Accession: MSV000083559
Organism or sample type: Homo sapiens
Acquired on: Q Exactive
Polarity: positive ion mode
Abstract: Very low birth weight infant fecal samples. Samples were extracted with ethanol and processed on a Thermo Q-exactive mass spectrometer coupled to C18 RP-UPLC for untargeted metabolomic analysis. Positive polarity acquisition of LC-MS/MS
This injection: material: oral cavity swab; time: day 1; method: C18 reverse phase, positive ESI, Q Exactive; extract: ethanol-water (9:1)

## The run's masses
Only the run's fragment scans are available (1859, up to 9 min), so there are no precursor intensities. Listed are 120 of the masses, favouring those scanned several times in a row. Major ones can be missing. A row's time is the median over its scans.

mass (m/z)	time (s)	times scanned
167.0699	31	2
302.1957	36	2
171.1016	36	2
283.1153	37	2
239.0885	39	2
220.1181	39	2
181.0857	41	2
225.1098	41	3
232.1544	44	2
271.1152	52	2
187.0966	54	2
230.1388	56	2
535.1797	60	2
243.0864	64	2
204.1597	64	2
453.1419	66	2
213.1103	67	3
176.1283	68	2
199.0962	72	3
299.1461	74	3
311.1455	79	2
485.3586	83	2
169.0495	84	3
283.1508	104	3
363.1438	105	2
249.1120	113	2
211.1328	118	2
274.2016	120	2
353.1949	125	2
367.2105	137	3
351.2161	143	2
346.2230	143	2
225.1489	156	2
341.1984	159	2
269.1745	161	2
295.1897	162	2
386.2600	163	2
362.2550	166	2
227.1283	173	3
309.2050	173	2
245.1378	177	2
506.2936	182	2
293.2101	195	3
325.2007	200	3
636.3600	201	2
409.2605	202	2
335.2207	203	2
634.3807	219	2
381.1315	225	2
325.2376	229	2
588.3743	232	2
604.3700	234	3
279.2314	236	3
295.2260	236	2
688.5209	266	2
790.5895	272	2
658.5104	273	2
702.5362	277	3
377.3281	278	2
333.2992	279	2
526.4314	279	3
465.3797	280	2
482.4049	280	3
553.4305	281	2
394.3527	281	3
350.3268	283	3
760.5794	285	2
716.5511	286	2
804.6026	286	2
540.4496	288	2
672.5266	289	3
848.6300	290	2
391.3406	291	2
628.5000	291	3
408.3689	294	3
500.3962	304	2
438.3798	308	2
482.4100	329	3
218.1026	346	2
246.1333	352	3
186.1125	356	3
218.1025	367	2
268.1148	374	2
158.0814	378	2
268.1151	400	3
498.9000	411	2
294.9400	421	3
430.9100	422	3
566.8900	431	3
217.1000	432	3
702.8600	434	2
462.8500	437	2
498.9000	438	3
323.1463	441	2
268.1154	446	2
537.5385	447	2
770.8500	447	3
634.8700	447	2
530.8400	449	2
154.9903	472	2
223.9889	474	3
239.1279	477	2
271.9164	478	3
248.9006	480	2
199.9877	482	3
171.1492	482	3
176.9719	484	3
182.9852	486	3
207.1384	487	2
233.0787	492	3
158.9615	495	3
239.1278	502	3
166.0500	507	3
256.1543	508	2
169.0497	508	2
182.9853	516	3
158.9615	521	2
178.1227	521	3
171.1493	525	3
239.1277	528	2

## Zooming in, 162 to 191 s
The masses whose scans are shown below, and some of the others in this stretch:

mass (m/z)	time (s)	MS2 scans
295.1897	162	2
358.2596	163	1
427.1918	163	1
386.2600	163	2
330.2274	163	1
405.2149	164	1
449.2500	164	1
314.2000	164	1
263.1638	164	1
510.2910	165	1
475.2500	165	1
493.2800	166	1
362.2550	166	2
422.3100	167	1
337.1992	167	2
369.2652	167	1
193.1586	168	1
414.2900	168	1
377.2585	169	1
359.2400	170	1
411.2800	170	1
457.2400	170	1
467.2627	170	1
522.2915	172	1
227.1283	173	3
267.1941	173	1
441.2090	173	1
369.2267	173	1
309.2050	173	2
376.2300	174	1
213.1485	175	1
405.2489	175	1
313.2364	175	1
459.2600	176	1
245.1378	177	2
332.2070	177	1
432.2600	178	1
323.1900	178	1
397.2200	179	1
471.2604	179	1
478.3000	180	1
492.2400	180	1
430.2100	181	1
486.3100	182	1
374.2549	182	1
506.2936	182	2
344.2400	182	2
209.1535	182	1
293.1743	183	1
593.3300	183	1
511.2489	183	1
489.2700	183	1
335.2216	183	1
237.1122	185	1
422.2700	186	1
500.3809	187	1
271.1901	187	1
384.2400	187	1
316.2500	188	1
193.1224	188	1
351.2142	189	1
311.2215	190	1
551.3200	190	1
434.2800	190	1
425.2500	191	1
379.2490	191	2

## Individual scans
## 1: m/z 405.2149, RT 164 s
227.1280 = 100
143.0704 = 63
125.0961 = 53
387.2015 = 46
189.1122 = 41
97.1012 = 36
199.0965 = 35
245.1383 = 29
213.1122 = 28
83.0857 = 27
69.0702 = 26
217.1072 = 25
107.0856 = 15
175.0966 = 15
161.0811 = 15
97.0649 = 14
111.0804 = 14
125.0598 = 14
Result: Ion formula probably C19H33O9+.
Peak formulas, by exact mass: 69.0702: C5H9+; 83.0857: C6H11+; 97.0649: C6H9O+; 97.1012: C7H13+; 107.0856: C8H11+; 111.0804: C7H11O+; 125.0598: C7H9O2+; 143.0704: C7H11O3+; 161.0811: C7H13O4+; 175.0966: C8H15O4+; 189.1122: C9H17O4+; 199.0965: C10H15O4+; 213.1122: C11H17O4+; 217.1072: C10H17O5+; 227.1280: C12H19O4+; 245.1383: C12H21O5+; 387.2015: C19H31O8+ (loss of H2O)

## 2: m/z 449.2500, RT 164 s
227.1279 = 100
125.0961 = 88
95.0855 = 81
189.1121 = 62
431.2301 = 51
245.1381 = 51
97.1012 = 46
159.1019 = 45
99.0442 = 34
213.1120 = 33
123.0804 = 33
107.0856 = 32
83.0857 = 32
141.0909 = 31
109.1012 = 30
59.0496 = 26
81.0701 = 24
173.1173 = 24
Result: Low-mass fragments fit 109.1012 C8H13+, 107.0856 C8H11+, 97.1012 C7H13+, 95.0855 C7H11+, 83.0857 C6H11+, 81.0701 C6H9+, 59.0496 C3H7O+. Candidate ion formulas, none certain: C20H37N2O9+ 0.12. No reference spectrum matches.

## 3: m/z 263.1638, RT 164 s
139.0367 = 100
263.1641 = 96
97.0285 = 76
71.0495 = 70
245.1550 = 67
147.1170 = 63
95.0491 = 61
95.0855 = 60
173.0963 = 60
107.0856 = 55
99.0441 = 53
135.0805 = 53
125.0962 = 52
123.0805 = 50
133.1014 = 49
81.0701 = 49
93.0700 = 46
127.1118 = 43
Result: Ion formula C16H23O3+; adduct and structure open.
Peak formulas, by exact mass: 71.0495: C4H7O+; 81.0701: C6H9+; 93.0700: C7H9+; 95.0491: C6H7O+; 95.0855: C7H11+; 97.0285: C5H5O2+; 99.0441: C5H7O2+; 107.0856: C8H11+; 127.1118: C8H15O+; 133.1014: C10H13+; 147.1170: C11H15+; 173.0963: C12H13O+ (loss of C4H10O2); 245.1550: C16H21O2+ (loss of H2O); 263.1641: precursor

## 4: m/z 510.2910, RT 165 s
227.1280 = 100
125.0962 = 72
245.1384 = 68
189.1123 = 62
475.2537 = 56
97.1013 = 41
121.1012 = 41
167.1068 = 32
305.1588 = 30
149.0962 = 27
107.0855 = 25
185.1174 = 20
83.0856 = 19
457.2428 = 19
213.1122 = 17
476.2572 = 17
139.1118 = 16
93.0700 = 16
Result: C23H44NO11+; most likely C23H40O11 as [M+NH4]+. No structure assigned.
Peak formulas, by exact mass: 83.0856: C6H11+; 93.0700: C7H9+; 97.1013: C7H13+; 107.0855: C8H11+; 121.1012: C9H13+; 139.1118: C9H15O+; 149.0962: C10H13O+; 167.1068: C10H15O2+; 185.1174: C10H17O3+; 189.1123: C9H17O4+; 213.1122: C11H17O4+; 227.1280: C12H19O4+; 245.1384: C12H21O5+; 305.1588: C14H25O7+; 457.2428: C23H37O9+ (loss of 2 H2O + NH3); 475.2537: C23H39O10+ (loss of H2O + NH3)

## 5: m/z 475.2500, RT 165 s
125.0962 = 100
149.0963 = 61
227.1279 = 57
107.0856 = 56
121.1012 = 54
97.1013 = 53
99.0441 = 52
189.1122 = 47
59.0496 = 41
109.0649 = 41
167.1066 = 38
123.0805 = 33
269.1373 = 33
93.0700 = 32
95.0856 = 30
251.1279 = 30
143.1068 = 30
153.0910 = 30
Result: Low-mass fragments fit 121.1012 C9H13+, 107.0856 C8H11+, 97.1013 C7H13+, 95.0856 C7H11+, 93.0700 C7H9+, 59.0496 C3H7O+. Candidate ion formulas, none certain: C30H35O5+ 0.13. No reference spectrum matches.

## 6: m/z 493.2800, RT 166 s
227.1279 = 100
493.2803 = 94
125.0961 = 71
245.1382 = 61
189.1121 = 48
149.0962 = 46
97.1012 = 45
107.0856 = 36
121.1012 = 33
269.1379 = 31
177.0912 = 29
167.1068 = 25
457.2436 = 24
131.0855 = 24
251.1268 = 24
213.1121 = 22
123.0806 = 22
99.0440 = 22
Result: Low-mass fragments fit 131.0855 C10H11+, 121.1012 C9H13+, 107.0856 C8H11+, 97.1012 C7H13+. Candidate ion formulas, none certain: C27H41O8+ 0.43. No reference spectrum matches.

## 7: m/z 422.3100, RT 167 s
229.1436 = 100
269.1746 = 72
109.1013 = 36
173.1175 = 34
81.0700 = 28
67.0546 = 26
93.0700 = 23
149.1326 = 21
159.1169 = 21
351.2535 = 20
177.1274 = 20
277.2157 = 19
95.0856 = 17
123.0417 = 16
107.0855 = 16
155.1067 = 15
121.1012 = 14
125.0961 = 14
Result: Probably MG 18:1;O3, C21H40O7, as [M+NH4]+.
Peak formulas, by exact mass: 67.0546: C5H7+; 81.0700: C6H9+; 93.0700: C7H9+; 95.0856: C7H11+; 107.0855: C8H11+; 109.1013: C8H13+; 121.1012: C9H13+; 149.1326: C11H17+; 155.1067: C9H15O2+; 159.1169: C12H15+; 173.1175: C9H17O3+; 177.1274: C12H17O+; 229.1436: C12H21O4+; 277.2157: C18H29O2+; 351.2535: C21H35O4+

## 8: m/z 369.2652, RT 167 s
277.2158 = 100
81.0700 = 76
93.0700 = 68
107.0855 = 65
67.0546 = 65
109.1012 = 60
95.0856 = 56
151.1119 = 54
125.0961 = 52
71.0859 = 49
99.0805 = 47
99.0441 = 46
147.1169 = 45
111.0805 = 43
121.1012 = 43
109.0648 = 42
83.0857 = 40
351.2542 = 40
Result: Elutes with scan 7, and the two masses fit one molecule, C21H40O7, as [M+NH4]+ there and [M+H-2H2O]+ here. So this ion is probably C21H37O5+.
Peak formulas, by exact mass: 67.0546: C5H7+; 71.0859: C5H11+; 81.0700: C6H9+; 83.0857: C6H11+; 93.0700: C7H9+; 95.0856: C7H11+; 99.0441: C5H7O2+; 107.0855: C8H11+; 109.0648: C7H9O+; 109.1012: C8H13+; 111.0805: C7H11O+; 121.1012: C9H13+; 147.1169: C11H15+; 151.1119: C10H15O+

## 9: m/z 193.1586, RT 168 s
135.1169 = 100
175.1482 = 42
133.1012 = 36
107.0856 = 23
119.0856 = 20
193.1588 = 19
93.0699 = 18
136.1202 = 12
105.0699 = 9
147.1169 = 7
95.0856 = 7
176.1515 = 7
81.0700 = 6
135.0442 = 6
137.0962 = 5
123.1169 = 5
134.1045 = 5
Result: Ion formula C13H21O+; adduct and structure open.
Peak formulas, by exact mass: 81.0700: C6H9+; 93.0699: C7H9+; 95.0856: C7H11+ (loss of C6H10O); 105.0699: C8H9+ (loss of C5H12O); 107.0856: C8H11+ (loss of C5H10O); 119.0856: C9H11+ (loss of C4H10O); 123.1169: C9H15+ (loss of C4H6O); 133.1012: C10H13+ (loss of C3H8O); 135.1169: C10H15+ (loss of C3H6O); 137.0962: C9H13O+ (loss of C4H8); 147.1169: C11H15+ (loss of C2H6O); 175.1482: C13H19+ (loss of H2O); 193.1588: precursor

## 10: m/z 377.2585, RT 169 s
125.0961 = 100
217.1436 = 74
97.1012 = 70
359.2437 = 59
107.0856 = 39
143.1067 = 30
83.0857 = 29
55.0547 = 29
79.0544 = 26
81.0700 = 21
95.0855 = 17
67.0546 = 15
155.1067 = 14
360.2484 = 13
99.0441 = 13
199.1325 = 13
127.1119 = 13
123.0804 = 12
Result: Low-mass fragments fit 107.0856 C8H11+, 97.1012 C7H13+, 95.0855 C7H11+, 83.0857 C6H11+, 81.0700 C6H9+, 79.0544 C6H7+, 67.0546 C5H7+, 55.0547 C4H7+. No confident formula. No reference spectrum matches.

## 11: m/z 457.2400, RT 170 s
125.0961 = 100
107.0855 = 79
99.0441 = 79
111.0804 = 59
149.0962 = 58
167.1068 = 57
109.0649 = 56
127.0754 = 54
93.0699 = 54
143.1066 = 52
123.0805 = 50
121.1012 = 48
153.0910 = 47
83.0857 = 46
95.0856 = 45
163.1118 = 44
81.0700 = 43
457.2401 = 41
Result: Low-mass fragments fit 121.1012 C9H13+, 107.0855 C8H11+, 95.0856 C7H11+, 93.0699 C7H9+, 83.0857 C6H11+, 81.0700 C6H9+. Candidate ion formulas, none certain: C18H37N2O11+ 0.14. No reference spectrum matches.

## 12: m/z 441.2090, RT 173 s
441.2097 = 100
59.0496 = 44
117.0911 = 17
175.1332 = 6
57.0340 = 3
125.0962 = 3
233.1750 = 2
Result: C20H34NaO9+; most likely C20H34O9 as [M+Na]+. No structure assigned.
Peak formulas, by exact mass: 57.0340: C3H5O+; 59.0496: C3H7O+; 117.0911: C6H13O2+; 175.1332: C9H19O3+; 233.1750: C12H25O4+; 441.2097: precursor

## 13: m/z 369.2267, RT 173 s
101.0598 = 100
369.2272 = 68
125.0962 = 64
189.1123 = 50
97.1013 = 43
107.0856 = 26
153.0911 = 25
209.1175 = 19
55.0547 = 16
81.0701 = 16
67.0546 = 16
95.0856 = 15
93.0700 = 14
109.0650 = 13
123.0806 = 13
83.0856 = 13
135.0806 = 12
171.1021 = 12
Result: Ion formula C20H33O6+; adduct and structure open.
Peak formulas, by exact mass: 55.0547: C4H7+; 67.0546: C5H7+; 81.0701: C6H9+; 83.0856: C6H11+; 93.0700: C7H9+; 95.0856: C7H11+; 97.1013: C7H13+; 101.0598: C5H9O2+; 107.0856: C8H11+; 109.0650: C7H9O+; 153.0911: C9H13O2+; 171.1021: C9H15O3+; 189.1123: C9H17O4+; 209.1175: C12H17O3+; 369.2272: precursor

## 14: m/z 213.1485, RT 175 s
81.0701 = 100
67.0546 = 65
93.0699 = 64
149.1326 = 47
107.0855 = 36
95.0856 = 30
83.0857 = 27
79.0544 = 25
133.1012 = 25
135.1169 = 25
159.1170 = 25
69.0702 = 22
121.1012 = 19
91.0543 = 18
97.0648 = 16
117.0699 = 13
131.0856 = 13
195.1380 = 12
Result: Ion formula C12H21O3+; adduct and structure open.
Peak formulas, by exact mass: 67.0546: C5H7+; 69.0702: C5H9+; 79.0544: C6H7+; 81.0701: C6H9+; 83.0857: C6H11+; 91.0543: C7H7+; 93.0699: C7H9+; 95.0856: C7H11+; 97.0648: C6H9O+; 107.0855: C8H11+; 117.0699: C9H9+; 121.1012: C9H13+ (loss of C3H8O3); 131.0856: C10H11+; 133.1012: C10H13+; 135.1169: C10H15+ (loss of C2H6O3); 149.1326: C11H17+ (loss of CH2O2 + H2O); 159.1170: C12H15+ (loss of 3 H2O); 195.1380: C12H19O2+ (loss of H2O)

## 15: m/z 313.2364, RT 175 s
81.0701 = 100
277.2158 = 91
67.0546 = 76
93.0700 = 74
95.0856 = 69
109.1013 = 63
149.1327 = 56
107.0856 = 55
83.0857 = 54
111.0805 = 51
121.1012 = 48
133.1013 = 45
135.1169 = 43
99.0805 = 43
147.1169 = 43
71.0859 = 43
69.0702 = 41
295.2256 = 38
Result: Ion formula C18H33O4+; adduct and structure open.
Peak formulas, by exact mass: 67.0546: C5H7+; 69.0702: C5H9+; 71.0859: C5H11+; 81.0701: C6H9+; 83.0857: C6H11+; 93.0700: C7H9+; 95.0856: C7H11+; 99.0805: C6H11O+; 107.0856: C8H11+; 109.1013: C8H13+; 111.0805: C7H11O+; 121.1012: C9H13+; 133.1013: C10H13+; 135.1169: C10H15+; 147.1169: C11H15+; 149.1327: C11H17+; 277.2158: C18H29O2+ (loss of 2 H2O); 295.2256: C18H31O3+ (loss of H2O)

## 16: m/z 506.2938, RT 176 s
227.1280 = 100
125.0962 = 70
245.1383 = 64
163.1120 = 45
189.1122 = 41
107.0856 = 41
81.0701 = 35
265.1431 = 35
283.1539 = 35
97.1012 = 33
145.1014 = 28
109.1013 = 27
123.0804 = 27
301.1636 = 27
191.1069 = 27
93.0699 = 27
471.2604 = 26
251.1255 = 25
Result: Ion formula probably C24H44NO10+. This scan alone may not settle the call.
Peak formulas, by exact mass: 81.0701: C6H9+; 93.0699: C7H9+; 97.1012: C7H13+; 107.0856: C8H11+; 109.1013: C8H13+; 145.1014: C11H13+; 163.1120: C11H15O+; 189.1122: C9H17O4+; 191.1069: C12H15O2+; 227.1280: C12H19O4+; 245.1383: C12H21O5+; 265.1431: C15H21O4+; 283.1539: C15H23O5+; 301.1636: C15H25O6+; 471.2604: C24H39O9+ (loss of H2O + NH3)

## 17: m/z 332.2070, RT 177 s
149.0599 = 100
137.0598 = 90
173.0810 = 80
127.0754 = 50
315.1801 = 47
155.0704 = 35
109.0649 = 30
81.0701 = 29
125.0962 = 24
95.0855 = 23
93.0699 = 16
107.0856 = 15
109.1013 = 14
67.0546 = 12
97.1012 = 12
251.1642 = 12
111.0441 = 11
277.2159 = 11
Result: C16H30NO6+; most likely C16H26O6 as [M+NH4]+. No structure assigned.
Peak formulas, by exact mass: 67.0546: C5H7+; 81.0701: C6H9+; 93.0699: C7H9+; 95.0855: C7H11+; 97.1012: C7H13+; 107.0856: C8H11+; 109.0649: C7H9O+; 109.1013: C8H13+; 111.0441: C6H7O2+; 127.0754: C7H11O2+; 137.0598: C8H9O2+; 149.0599: C9H9O2+; 155.0704: C8H11O3+; 173.0810: C8H13O4+; 251.1642: C15H23O3+; 315.1801: C16H27O6+ (loss of NH3)

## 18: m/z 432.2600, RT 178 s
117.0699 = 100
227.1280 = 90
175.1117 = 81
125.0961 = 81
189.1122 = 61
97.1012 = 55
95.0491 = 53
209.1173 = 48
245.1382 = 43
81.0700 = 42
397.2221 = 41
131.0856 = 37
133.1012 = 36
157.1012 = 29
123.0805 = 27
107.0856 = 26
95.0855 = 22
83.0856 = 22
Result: C21H38NO8+; most likely C21H34O8 as [M+NH4]+. No structure assigned.
Peak formulas, by exact mass: 81.0700: C6H9+; 83.0856: C6H11+; 95.0491: C6H7O+; 95.0855: C7H11+; 97.1012: C7H13+; 107.0856: C8H11+; 117.0699: C9H9+; 131.0856: C10H11+; 133.1012: C10H13+; 157.1012: C12H13+; 175.1117: C12H15O+; 189.1122: C9H17O4+; 209.1173: C12H17O3+; 227.1280: C12H19O4+; 245.1382: C12H21O5+; 397.2221: C21H33O7+ (loss of H2O + NH3)

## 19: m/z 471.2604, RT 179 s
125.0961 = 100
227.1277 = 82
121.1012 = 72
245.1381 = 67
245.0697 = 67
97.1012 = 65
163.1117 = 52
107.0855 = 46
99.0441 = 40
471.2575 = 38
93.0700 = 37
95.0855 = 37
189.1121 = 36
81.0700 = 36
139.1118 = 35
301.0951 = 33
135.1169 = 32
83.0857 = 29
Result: Ion formula probably C24H39O9+.
Peak formulas, by exact mass: 81.0700: C6H9+; 83.0857: C6H11+; 93.0700: C7H9+; 95.0855: C7H11+; 97.1012: C7H13+; 99.0441: C5H7O2+; 107.0855: C8H11+; 121.1012: C9H13+; 135.1169: C10H15+; 139.1118: C9H15O+; 163.1117: C11H15O+; 189.1121: C9H17O4+; 227.1277: C12H19O4+; 245.1381: C12H21O5+; 471.2575: precursor

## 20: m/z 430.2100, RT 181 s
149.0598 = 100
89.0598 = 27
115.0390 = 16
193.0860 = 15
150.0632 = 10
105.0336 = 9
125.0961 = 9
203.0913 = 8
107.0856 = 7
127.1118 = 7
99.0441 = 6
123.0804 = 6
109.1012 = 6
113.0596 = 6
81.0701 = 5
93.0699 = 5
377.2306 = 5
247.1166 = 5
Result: C20H32NO9+; most likely C20H28O9 as [M+NH4]+. No structure assigned. Likely class: Benzene and substituted derivatives.
Peak formulas, by exact mass: 81.0701: C6H9+; 89.0598: C4H9O2+; 93.0699: C7H9+; 99.0441: C5H7O2+; 105.0336: C7H5O+; 107.0856: C8H11+; 109.1012: C8H13+; 113.0596: C6H9O2+; 115.0390: C5H7O3+; 127.1118: C8H15O+; 149.0598: C9H9O2+; 193.0860: C11H13O3+; 203.0913: C9H15O5+; 247.1166: C11H19O6+
Structure candidates for C20H28O9 [M+NH4]+, most likely first: 0.13 O=C(CCCC(=O)OCCOCCOC(=O)c1ccccc1)OCCOCCO (in silico); 0.87 other

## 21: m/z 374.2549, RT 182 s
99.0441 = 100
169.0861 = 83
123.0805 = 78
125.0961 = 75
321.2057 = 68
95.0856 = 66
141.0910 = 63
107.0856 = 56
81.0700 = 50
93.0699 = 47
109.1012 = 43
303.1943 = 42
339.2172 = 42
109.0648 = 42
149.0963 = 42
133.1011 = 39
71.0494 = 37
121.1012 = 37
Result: C19H36NO6+; most likely C19H32O6 as [M+NH4]+. No structure assigned.
Peak formulas, by exact mass: 71.0494: C4H7O+; 81.0700: C6H9+; 93.0699: C7H9+; 95.0856: C7H11+; 99.0441: C5H7O2+; 107.0856: C8H11+; 109.0648: C7H9O+; 109.1012: C8H13+; 121.1012: C9H13+; 133.1011: C10H13+; 141.0910: C8H13O2+; 149.0963: C10H13O+; 169.0861: C9H13O3+; 303.1943: C19H27O3+; 321.2057: C19H29O4+ (loss of 2 H2O + NH3); 339.2172: C19H31O5+ (loss of H2O + NH3)

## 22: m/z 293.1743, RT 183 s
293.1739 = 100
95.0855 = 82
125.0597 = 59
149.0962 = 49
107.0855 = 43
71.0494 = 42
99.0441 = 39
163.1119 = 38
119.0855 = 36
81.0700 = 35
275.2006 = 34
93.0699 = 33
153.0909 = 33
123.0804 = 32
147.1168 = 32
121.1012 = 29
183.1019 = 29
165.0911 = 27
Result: Ion formula C17H25O4+; adduct and structure open.
Peak formulas, by exact mass: 71.0494: C4H7O+; 81.0700: C6H9+; 93.0699: C7H9+; 95.0855: C7H11+; 99.0441: C5H7O2+; 107.0855: C8H11+; 119.0855: C9H11+; 121.1012: C9H13+; 125.0597: C7H9O2+; 147.1168: C11H15+; 149.0962: C10H13O+; 153.0909: C9H13O2+; 163.1119: C11H15O+; 165.0911: C10H13O2+; 183.1019: C10H15O3+; 293.1739: precursor

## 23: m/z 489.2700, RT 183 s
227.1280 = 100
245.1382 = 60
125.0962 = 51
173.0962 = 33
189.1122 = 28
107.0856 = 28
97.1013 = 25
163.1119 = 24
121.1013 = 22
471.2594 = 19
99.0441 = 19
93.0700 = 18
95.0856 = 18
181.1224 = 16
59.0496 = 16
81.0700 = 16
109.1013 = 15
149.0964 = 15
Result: Ion formula C24H41O10+; adduct and structure open.
Peak formulas, by exact mass: 59.0496: C3H7O+; 81.0700: C6H9+; 93.0700: C7H9+; 95.0856: C7H11+; 97.1013: C7H13+; 99.0441: C5H7O2+; 107.0856: C8H11+; 109.1013: C8H13+; 121.1013: C9H13+; 149.0964: C10H13O+; 163.1119: C11H15O+; 173.0962: C12H13O+; 181.1224: C11H17O2+; 189.1122: C9H17O4+; 227.1280: C12H19O4+; 245.1382: C12H21O5+; 471.2594: C24H39O9+ (loss of H2O)

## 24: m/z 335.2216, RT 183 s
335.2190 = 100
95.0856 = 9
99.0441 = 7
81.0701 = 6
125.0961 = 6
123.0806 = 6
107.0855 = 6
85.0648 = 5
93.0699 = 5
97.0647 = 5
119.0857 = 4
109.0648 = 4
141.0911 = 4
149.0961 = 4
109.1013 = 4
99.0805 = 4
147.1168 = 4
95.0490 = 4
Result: Ion formula probably C18H32NaO4+.
Peak formulas, by exact mass: 81.0701: C6H9+; 85.0648: C5H9O+; 93.0699: C7H9+; 95.0490: C6H7O+; 95.0856: C7H11+; 97.0647: C6H9O+; 99.0441: C5H7O2+; 99.0805: C6H11O+; 107.0855: C8H11+; 109.0648: C7H9O+; 109.1013: C8H13+; 119.0857: C9H11+; 141.0911: C8H13O2+; 147.1168: C11H15+; 149.0961: C10H13O+; 335.2190: precursor

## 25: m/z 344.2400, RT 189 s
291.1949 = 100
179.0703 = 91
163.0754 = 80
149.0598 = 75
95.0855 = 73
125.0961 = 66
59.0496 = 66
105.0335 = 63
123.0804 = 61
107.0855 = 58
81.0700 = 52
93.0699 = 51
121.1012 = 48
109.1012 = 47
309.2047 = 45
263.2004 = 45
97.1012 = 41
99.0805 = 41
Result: Neutral losses: H2O + NH3 to 309.2047. Low-mass fragments fit 121.1012 C9H13+, 109.1012 C8H13+, 107.0855 C8H11+, 97.1012 C7H13+, 95.0855 C7H11+, 93.0699 C7H9+, 81.0700 C6H9+, 59.0496 C3H7O+. No confident formula. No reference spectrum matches.

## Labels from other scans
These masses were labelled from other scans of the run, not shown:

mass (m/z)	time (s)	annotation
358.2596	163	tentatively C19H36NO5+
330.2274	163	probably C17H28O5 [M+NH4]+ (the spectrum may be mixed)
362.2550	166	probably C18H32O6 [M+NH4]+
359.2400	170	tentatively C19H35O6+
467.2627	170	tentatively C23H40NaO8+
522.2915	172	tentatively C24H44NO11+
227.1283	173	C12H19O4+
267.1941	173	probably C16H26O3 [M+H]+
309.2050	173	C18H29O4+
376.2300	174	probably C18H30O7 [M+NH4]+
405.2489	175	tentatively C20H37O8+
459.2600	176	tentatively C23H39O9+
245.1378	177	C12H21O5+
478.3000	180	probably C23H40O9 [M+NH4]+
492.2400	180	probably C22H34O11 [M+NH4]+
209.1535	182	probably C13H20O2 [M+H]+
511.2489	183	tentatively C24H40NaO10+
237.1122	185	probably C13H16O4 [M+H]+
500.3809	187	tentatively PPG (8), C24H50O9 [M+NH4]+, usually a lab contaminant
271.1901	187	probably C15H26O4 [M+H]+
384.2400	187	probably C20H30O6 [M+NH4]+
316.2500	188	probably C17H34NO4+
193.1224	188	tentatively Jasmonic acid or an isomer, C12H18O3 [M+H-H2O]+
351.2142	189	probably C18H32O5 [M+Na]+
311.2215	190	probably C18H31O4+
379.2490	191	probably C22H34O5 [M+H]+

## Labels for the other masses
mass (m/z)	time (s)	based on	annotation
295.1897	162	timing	probably [M+H-H2O]+ of the molecule that gives 330.2274 (C17H28O5)
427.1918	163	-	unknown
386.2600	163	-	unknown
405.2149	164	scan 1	tentatively C19H33O9+
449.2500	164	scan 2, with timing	probably [M+2Na-H]+ of the molecule that gives 422.3100 (likely MG 18:1;O3)
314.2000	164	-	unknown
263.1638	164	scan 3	C16H23O3+
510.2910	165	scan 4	probably C23H40O11 [M+NH4]+
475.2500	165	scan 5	unknown
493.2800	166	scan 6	unknown
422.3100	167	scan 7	likely MG 18:1;O3, C21H40O7 [M+NH4]+
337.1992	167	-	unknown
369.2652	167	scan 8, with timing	probably [M+H-2H2O]+ of the molecule that gives 422.3100 (likely MG 18:1;O3)
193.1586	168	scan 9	C13H21O+
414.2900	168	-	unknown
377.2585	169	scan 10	unknown
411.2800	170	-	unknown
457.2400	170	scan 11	unknown
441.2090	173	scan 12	probably C20H34O9 [M+Na]+
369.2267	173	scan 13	C20H33O6+
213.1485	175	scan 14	C12H21O3+
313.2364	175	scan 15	C18H33O4+
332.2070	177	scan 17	probably C16H26O6 [M+NH4]+
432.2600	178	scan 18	probably C21H34O8 [M+NH4]+
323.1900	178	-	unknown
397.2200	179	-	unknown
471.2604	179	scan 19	tentatively C24H39O9+
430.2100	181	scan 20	probably C20H28O9 [M+NH4]+
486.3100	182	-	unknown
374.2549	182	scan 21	probably C19H32O6 [M+NH4]+
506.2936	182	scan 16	tentatively C24H44NO10+
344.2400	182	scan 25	unknown
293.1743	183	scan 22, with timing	C17H25O4+, though it may just be [M+Na]+ of the molecule that gives 271.1901 (C15H26O4)
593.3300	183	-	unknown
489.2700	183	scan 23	C24H41O10+
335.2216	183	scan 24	tentatively C18H32NaO4+
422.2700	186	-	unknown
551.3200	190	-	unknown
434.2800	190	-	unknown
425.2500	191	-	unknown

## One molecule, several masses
- At 163 s, 2 masses probably come from one molecule, C17H28O5: 330.2274 [M+NH4]+ and 295.1897 [M+H-H2O]+.
- At 167 s, 3 masses probably come from one molecule, likely MG 18:1;O3 (C21H40O7): 422.3100 [M+NH4]+, 369.2652 [M+H-2H2O]+ and 449.2500 [M+2Na-H]+.